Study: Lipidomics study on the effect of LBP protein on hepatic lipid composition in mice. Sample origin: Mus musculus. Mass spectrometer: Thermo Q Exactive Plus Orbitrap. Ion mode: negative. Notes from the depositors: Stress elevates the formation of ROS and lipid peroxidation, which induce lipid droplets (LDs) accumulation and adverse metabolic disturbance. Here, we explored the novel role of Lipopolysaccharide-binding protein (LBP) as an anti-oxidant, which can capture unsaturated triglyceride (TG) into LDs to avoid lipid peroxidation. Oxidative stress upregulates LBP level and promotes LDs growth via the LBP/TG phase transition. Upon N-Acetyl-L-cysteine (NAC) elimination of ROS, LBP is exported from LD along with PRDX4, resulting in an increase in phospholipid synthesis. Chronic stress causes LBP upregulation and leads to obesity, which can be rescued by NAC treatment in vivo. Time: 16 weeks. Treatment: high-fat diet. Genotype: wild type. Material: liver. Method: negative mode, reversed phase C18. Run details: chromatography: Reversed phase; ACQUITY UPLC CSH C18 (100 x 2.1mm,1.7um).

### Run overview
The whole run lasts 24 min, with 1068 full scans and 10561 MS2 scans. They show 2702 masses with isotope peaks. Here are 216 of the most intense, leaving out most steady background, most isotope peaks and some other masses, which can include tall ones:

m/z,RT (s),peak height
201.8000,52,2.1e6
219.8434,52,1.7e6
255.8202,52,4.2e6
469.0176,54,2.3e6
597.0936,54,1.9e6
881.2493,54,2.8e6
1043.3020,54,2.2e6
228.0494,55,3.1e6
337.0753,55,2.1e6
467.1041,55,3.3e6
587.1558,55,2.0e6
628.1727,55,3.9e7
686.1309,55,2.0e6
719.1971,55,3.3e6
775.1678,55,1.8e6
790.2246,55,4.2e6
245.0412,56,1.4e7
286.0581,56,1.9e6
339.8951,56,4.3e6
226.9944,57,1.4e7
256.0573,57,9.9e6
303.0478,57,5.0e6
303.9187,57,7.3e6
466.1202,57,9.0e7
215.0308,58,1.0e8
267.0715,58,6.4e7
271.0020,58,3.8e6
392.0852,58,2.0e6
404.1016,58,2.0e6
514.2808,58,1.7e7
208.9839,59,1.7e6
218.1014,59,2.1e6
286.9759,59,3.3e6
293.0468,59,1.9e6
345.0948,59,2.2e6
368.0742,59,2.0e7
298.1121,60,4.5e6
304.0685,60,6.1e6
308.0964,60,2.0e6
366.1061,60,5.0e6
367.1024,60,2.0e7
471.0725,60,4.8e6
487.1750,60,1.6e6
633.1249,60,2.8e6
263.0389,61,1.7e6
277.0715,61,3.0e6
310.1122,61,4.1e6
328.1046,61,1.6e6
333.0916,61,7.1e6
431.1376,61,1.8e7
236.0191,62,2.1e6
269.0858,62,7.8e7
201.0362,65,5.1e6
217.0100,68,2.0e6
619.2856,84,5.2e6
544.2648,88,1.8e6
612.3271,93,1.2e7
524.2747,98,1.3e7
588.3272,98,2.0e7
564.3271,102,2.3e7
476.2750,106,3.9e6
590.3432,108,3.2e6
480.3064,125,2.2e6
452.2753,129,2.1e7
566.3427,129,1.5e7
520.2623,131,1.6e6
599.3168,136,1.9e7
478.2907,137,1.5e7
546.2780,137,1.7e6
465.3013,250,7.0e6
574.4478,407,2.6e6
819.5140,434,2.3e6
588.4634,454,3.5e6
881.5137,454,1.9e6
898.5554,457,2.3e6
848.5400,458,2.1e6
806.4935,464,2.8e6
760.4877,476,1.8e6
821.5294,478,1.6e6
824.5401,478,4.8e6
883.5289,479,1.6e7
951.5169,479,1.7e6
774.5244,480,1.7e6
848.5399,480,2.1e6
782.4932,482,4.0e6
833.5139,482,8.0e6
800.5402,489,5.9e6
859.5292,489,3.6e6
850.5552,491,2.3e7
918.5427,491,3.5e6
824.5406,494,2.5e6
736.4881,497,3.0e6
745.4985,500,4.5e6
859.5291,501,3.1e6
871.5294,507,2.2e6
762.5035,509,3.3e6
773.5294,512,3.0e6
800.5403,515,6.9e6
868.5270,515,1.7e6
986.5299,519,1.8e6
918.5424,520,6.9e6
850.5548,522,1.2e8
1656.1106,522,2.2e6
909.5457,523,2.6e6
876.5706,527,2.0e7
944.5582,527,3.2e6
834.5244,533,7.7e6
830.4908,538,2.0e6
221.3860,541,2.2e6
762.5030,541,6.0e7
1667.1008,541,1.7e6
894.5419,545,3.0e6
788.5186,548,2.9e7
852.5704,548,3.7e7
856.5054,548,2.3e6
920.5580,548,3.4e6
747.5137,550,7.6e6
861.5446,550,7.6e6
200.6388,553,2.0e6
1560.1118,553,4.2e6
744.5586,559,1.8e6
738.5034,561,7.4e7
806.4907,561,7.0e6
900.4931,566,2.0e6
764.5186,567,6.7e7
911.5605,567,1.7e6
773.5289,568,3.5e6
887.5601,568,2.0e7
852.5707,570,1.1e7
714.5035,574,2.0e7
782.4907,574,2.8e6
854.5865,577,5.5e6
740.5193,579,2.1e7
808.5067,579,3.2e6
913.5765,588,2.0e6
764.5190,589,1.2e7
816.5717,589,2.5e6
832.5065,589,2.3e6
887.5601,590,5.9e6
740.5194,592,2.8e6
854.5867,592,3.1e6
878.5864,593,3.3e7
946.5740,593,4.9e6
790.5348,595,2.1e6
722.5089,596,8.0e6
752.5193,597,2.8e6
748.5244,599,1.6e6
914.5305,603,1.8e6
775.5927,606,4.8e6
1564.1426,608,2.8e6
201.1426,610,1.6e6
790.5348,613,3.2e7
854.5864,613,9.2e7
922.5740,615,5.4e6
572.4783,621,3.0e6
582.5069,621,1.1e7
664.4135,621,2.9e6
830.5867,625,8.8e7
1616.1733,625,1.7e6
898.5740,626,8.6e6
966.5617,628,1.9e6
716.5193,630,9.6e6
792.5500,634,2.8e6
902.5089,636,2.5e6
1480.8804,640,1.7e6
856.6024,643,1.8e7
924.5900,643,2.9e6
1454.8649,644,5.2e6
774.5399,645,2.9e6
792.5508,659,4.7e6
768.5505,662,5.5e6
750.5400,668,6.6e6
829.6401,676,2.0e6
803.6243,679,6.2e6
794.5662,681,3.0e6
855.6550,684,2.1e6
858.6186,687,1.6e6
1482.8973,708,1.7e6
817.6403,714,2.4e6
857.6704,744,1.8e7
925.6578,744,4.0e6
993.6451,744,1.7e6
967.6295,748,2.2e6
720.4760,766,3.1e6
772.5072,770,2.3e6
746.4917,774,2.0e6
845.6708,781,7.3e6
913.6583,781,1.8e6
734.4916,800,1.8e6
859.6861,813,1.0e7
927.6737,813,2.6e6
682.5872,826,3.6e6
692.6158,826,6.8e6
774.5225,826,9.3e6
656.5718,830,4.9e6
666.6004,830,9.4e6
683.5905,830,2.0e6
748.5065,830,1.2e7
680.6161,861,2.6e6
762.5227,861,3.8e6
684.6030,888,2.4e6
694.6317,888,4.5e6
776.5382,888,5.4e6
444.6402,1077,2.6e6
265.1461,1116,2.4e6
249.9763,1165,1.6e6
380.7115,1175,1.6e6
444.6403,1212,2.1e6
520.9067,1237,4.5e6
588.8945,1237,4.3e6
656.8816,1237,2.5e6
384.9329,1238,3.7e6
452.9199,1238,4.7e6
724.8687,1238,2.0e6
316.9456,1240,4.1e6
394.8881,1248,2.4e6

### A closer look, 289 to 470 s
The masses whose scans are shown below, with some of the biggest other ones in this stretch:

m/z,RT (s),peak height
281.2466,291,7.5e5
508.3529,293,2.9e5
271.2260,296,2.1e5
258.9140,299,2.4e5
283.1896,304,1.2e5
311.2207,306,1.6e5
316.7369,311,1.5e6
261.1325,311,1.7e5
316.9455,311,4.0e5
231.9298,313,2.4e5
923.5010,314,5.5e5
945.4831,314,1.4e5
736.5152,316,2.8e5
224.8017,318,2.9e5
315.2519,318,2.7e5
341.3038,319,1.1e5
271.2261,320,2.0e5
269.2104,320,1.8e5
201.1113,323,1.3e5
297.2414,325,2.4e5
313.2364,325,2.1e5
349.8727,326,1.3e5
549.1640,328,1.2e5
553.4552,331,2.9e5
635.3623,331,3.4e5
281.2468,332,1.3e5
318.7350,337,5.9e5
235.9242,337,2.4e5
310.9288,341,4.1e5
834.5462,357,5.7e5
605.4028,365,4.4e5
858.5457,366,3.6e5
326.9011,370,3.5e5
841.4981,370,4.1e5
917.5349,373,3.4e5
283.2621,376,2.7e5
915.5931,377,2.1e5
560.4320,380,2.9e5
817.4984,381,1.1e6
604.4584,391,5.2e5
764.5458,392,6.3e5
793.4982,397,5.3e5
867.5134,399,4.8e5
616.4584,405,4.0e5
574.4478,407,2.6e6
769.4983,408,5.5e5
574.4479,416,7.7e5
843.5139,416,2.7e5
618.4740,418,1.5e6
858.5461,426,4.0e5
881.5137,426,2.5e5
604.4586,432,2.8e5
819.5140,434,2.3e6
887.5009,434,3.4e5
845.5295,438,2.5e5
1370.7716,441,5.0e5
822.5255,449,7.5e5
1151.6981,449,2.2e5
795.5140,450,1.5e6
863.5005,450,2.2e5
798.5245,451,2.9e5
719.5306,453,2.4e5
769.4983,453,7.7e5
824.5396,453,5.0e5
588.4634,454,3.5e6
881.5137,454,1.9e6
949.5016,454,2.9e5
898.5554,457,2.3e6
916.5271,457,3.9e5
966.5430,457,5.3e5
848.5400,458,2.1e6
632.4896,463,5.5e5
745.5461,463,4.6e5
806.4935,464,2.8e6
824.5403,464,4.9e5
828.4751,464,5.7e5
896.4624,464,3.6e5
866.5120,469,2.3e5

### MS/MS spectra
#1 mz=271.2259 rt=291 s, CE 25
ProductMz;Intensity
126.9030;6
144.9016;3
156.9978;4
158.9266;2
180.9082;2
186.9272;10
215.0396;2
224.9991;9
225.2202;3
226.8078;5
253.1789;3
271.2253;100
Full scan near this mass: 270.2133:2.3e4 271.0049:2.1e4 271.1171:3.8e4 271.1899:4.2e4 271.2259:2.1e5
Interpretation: Best ion formula, uncertain: C16H31O3-.

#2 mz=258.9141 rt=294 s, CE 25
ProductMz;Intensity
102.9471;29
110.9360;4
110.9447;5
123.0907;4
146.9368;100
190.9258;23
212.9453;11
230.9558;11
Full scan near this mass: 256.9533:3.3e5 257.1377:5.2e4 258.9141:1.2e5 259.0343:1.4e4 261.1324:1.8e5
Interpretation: Likely inorganic or metal-containing ion.

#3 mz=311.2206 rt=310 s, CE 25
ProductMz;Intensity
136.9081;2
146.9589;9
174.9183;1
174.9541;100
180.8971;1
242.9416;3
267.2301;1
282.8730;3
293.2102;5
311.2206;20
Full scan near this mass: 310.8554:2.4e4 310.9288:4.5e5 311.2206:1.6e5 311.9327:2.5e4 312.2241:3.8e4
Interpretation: Best ion formula, uncertain: C18H31O4-. Much of the strong signal is not assigned to this ion. The spectrum may be mixed.

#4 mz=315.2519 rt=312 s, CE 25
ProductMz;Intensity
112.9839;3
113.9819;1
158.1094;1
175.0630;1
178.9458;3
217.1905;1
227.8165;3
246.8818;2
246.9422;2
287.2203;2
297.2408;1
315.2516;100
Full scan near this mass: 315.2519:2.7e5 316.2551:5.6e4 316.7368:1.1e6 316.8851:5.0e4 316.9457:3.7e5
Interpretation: Best ion formula, uncertain: C18H35O4-. A better scan would help confirm this.

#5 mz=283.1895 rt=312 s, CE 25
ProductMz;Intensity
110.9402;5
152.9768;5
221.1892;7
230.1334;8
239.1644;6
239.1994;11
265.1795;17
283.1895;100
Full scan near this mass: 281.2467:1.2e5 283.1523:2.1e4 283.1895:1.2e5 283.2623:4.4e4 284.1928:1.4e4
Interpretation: A weak lead: FA 16:2;O2, C16H28O4, [M-H]-.
Peak formulas, by exact mass:
  221.1892 = C15H25O- loss of CH2O3
  239.1644 = C14H23O3- loss of C2H4O
  239.1994 = C15H27O2- loss of CO2
  265.1795 = C16H25O3- loss of H2O
  283.1895 = C16H27O4- precursor

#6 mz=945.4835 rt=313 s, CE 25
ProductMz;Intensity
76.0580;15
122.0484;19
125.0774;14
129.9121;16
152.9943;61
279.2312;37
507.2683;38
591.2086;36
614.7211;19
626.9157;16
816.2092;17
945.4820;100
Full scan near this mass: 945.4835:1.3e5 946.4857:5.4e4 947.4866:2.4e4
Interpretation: Likely DLCL 36:4, CCCCCC=CC=CCCCCCCCCC(=O)OCC(O)COP(=O)(O)OCC(O)COP(=O)(O)OCC(O)COC(=O)CCCCCCCCC=CC=CCCCCC or a close isomer (C45H82O15P2, [M+Na-2H]-). Likely class: Glycerophospholipids. This ion alone may not settle the call.
Peak formulas, by exact mass:
  279.2312 = C18H31O2-
  591.2086 = C26H41O11P2-
  945.4820 = C45H80NaO15P2- precursor

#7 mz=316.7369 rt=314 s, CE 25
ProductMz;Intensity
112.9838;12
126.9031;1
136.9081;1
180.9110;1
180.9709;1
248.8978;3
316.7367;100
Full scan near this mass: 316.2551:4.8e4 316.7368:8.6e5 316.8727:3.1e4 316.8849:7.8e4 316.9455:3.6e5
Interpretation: Likely inorganic or metal-containing ion.

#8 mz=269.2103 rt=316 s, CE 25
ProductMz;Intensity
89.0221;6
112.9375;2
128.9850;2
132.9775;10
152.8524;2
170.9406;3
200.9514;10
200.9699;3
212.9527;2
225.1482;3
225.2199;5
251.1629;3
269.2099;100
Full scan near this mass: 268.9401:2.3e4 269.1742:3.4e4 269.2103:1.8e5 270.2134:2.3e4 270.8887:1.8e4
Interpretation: The ion is C16H29O3-. A better scan would help confirm this.

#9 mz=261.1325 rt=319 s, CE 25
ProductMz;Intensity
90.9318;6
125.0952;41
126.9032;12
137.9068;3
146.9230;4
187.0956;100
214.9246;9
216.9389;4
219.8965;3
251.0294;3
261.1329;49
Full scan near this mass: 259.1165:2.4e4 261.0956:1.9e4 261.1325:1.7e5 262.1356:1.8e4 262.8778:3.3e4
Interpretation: Best ion formula, uncertain: C12H21O6-. A better scan would help confirm this.
Peak formulas, by exact mass:
  125.0952 = C8H13O- loss of C4H8O5
  187.0956 = C9H15O4- loss of C3H6O2
  261.1329 = C12H21O6- precursor

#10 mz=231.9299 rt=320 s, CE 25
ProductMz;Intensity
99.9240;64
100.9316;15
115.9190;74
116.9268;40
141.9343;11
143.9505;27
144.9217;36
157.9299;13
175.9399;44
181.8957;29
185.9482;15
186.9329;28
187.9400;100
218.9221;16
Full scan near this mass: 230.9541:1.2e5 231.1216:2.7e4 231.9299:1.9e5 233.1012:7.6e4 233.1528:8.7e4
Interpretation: Likely inorganic or metal-containing ion.

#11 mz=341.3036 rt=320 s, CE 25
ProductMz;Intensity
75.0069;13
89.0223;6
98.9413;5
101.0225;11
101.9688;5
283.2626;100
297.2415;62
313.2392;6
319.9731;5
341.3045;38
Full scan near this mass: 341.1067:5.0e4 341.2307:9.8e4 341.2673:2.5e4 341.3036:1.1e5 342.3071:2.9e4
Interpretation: Likely formula C21H42O3 ([M-H]-, ion C21H41O3-). Likely class: Fatty Acyls. A better scan would help confirm this. The spectrum may be mixed.
Peak formulas, by exact mass:
  283.2626 = C18H35O2- loss of C3H6O
  297.2415 = C18H33O3- loss of C3H8
  341.3045 = C21H41O3- precursor

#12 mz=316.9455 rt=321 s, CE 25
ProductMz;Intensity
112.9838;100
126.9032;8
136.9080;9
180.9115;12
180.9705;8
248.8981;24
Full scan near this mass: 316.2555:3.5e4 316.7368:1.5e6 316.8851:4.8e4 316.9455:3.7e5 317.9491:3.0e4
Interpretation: Likely inorganic or metal-containing ion. The spectrum may be mixed.

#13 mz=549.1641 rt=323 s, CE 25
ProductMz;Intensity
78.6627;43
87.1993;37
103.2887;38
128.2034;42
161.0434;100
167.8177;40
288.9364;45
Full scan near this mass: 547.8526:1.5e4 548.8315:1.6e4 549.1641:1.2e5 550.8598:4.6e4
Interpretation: Best ion formula, uncertain: C26H31Cl2N4O5-. Much of the strong signal is not assigned to this ion.

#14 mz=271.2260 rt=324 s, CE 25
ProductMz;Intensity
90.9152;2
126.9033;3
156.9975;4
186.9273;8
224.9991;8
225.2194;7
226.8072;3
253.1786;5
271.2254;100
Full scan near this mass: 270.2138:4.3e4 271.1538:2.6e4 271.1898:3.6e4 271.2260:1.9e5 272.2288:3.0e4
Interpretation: Best ion formula, uncertain: C16H31O3-.

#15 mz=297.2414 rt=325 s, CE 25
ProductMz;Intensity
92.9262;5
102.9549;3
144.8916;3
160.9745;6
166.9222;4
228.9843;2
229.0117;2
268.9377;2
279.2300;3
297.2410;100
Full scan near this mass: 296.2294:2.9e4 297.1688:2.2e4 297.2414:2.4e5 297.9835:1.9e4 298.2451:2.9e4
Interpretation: Best ion formula, uncertain: C18H33O3-.

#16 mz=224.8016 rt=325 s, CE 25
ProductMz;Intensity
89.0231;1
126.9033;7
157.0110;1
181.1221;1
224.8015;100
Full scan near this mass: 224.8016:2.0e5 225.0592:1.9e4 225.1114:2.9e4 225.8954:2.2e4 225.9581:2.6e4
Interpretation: Likely inorganic or metal-containing ion. A better scan would help confirm this.

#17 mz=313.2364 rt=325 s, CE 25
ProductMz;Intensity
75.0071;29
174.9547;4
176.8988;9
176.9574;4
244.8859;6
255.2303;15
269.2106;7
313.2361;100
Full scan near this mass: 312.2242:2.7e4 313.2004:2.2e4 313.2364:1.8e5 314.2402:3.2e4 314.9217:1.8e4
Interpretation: Best ion formula, uncertain: C18H33O4-.

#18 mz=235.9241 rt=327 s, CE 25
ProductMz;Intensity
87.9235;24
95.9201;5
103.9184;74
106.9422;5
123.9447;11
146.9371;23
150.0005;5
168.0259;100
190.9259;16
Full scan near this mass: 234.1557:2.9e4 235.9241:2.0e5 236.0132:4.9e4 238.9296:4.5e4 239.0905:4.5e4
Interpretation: Likely inorganic or metal-containing ion.

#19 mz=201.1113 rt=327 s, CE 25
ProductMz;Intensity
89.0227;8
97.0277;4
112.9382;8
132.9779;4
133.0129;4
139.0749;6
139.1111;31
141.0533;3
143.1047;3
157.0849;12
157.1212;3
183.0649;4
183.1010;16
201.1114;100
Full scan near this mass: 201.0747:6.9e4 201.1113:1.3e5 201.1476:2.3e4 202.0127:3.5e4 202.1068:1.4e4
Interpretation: Best ion formula, uncertain: C10H17O4-.
Peak formulas, by exact mass:
  139.0749 = C8H11O2- loss of C2H6O2
  139.1111 = C9H15O- loss of CH2O3
  157.0849 = C8H13O3- loss of C2H4O
  183.1010 = C10H15O3- loss of H2O
  201.1114 = C10H17O4- precursor

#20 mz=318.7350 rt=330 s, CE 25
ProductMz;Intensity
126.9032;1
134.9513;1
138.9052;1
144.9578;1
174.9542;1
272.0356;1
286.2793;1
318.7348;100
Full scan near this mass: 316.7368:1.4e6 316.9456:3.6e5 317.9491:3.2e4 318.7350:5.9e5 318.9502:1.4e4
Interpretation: Likely inorganic or metal-containing ion.

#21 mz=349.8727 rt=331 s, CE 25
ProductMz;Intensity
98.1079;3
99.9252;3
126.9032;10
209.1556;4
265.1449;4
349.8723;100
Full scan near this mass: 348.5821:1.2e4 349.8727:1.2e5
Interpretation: Likely inorganic or metal-containing ion. A better scan would help confirm this.

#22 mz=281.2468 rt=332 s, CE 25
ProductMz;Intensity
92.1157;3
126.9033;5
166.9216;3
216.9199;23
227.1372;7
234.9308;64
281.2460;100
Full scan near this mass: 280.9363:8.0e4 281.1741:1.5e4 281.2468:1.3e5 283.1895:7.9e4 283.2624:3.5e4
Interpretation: Likely inorganic or metal-containing ion.

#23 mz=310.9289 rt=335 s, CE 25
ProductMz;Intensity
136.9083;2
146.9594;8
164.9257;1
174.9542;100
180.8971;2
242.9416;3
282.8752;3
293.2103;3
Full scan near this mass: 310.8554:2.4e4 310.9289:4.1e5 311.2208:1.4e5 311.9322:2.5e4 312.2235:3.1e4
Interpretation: Likely inorganic or metal-containing ion.

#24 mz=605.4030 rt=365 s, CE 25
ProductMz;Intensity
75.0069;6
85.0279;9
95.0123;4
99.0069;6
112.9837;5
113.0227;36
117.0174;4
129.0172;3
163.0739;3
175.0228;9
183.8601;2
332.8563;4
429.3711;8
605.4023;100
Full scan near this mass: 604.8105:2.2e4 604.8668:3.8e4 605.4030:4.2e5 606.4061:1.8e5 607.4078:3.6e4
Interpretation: The ion is C35H57O8-.
Peak formulas, by exact mass:
  85.0279 = C4H5O2-
  95.0123 = C5H3O2-
  113.0227 = C5H5O3-
  175.0228 = C6H7O6-
  429.3711 = C29H49O2- loss of C6H8O6
  605.4023 = C35H57O8- precursor

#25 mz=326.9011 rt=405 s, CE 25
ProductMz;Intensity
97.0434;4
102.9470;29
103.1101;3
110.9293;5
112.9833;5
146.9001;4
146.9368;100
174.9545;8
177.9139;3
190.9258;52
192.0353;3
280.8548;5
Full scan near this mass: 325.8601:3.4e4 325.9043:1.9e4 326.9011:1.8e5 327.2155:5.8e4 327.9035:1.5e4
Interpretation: Likely inorganic or metal-containing ion.

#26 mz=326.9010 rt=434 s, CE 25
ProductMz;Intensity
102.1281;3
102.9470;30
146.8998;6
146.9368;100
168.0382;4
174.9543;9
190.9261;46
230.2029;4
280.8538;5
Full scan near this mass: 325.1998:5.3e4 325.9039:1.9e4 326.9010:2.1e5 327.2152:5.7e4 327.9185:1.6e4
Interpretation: Likely inorganic or metal-containing ion.

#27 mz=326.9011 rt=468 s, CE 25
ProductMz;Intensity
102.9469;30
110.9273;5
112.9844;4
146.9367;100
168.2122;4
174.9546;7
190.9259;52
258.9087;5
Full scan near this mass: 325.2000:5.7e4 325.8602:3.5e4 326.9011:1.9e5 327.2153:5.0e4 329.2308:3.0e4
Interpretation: Likely inorganic or metal-containing ion.

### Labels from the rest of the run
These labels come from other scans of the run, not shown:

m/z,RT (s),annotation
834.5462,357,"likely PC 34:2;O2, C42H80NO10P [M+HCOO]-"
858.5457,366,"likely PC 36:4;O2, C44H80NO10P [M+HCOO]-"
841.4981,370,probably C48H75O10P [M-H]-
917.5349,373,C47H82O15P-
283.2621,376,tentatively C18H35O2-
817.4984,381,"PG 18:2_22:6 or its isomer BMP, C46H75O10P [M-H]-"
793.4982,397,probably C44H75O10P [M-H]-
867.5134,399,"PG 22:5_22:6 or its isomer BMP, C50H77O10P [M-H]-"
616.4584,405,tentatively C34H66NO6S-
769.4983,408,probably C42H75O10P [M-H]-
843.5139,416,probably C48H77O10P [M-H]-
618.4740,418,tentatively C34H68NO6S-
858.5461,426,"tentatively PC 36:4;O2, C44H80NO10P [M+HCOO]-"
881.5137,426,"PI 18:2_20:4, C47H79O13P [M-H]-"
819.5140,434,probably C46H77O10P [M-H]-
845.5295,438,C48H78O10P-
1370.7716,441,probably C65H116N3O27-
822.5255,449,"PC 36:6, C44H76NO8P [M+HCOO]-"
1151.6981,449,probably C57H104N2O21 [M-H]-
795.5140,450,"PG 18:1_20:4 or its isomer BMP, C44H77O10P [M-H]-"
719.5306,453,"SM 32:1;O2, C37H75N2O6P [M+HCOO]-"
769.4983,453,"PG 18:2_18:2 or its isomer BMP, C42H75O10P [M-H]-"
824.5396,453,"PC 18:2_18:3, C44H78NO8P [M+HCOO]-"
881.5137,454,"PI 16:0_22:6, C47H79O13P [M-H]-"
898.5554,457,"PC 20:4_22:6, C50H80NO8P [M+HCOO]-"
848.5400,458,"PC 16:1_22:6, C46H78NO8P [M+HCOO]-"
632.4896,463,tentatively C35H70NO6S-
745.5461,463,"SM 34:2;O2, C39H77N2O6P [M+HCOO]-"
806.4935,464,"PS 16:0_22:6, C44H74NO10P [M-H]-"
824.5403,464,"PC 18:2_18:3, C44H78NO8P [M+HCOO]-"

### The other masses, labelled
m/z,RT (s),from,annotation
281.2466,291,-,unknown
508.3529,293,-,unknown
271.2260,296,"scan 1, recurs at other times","tentatively C16H31O3- (perhaps background, or a peak's tail)"
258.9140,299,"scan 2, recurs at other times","probably an inorganic or metal-containing ion (perhaps background, or a peak's tail)"
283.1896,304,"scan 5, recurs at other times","tentatively FA 16:2;O2, C16H28O4 [M-H]- (perhaps background, or a peak's tail)"
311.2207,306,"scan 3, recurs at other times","tentatively C18H31O4- (the spectrum may be mixed) (perhaps background, or a peak's tail)"
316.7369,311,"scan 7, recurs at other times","probably an inorganic or metal-containing ion (perhaps background, or a peak's tail)"
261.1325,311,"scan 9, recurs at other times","tentatively C12H21O6- (perhaps background, or a peak's tail)"
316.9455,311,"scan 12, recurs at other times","probably an inorganic or metal-containing ion (perhaps background, or a peak's tail)"
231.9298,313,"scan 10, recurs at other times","probably an inorganic or metal-containing ion (perhaps background, or a peak's tail)"
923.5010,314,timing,probably [M-H]- of the molecule that gives 945.4831 (likely DLCL 36:4 or an isomer)
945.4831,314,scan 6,"likely DLCL 36:4 or an isomer, C45H82O15P2 [M+Na-2H]-"
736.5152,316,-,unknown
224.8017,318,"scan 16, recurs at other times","probably an inorganic or metal-containing ion (perhaps background, or a peak's tail)"
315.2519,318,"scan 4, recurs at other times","tentatively C18H35O4- (perhaps background, or a peak's tail)"
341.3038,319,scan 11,probably C21H42O3 [M-H]- (the spectrum may be mixed)
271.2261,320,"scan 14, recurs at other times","tentatively C16H31O3- (perhaps background, or a peak's tail)"
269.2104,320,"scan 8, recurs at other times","probably C16H29O3- (perhaps background, or a peak's tail)"
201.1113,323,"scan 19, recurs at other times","tentatively C10H17O4- (perhaps background, or a peak's tail)"
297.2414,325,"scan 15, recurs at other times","tentatively C18H33O3- (perhaps background, or a peak's tail)"
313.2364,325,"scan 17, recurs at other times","tentatively C18H33O4- (perhaps background, or a peak's tail)"
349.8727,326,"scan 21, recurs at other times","probably an inorganic or metal-containing ion (perhaps background, or a peak's tail)"
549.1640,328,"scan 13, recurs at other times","tentatively C26H31Cl2N4O5- (the spectrum may be mixed) (perhaps background, or a peak's tail)"
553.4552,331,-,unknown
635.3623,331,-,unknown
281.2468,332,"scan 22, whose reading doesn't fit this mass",unknown
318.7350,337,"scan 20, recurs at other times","probably an inorganic or metal-containing ion (perhaps background, or a peak's tail)"
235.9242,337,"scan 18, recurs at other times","probably an inorganic or metal-containing ion (perhaps background, or a peak's tail)"
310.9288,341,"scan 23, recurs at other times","probably an inorganic or metal-containing ion (perhaps background, or a peak's tail)"
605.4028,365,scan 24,C35H57O8-
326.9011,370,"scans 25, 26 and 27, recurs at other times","probably an inorganic or metal-containing ion (perhaps background, or a peak's tail)"
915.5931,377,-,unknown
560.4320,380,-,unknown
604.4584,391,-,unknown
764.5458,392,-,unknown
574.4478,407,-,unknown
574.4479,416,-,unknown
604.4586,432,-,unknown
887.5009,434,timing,probably [M-H+HCOONa]- of the molecule that gives 819.5140 (C46H77O10P)
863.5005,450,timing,probably [M-H+HCOONa]- of the molecule that gives 795.5140 (PG 18:1_20:4 or its isomer BMP)
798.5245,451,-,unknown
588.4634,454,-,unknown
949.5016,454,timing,probably [M-H+HCOONa]- of the molecule that gives 881.5137 (PI 16:0_22:6)
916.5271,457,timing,probably [M+HCOO+HCOONa]- of the molecule that gives 848.5400 (PC 16:1_22:6)
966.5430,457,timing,probably [M+HCOO+HCOONa]- of the molecule that gives 898.5554 (PC 20:4_22:6)
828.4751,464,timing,probably [M+Na-2H]- of the molecule that gives 806.4935 (PS 16:0_22:6)
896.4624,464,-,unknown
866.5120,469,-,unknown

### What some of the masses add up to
- At 314 s, 2 masses probably come from one molecule, likely DLCL 36:4 or an isomer (C45H82O15P2): 945.4831 [M+Na-2H]- and 923.5010 [M-H]-.
- At 434 s, 2 masses probably come from one molecule, C46H77O10P: 819.5140 [M-H]- and 887.5009 [M-H+HCOONa]-.
- At 450 s, 2 masses probably come from one molecule, PG 18:1_20:4 or its isomer BMP (C44H77O10P): 795.5140 [M-H]- and 863.5005 [M-H+HCOONa]-.
- At 454 s, 2 masses probably come from one molecule, PI 16:0_22:6 (C47H79O13P): 881.5137 [M-H]- and 949.5016 [M-H+HCOONa]-.
- At 457 s, 2 masses probably come from one molecule, PC 20:4_22:6 (C50H80NO8P): 898.5554 [M+HCOO]- and 966.5430 [M+HCOO+HCOONa]-.
- At 458 s, 2 masses probably come from one molecule, PC 16:1_22:6 (C46H78NO8P): 848.5400 [M+HCOO]- and 916.5271 [M+HCOO+HCOONa]-.
- At 464 s, 2 masses probably come from one molecule, PS 16:0_22:6 (C44H74NO10P): 806.4935 [M-H]- and 828.4751 [M+Na-2H]-.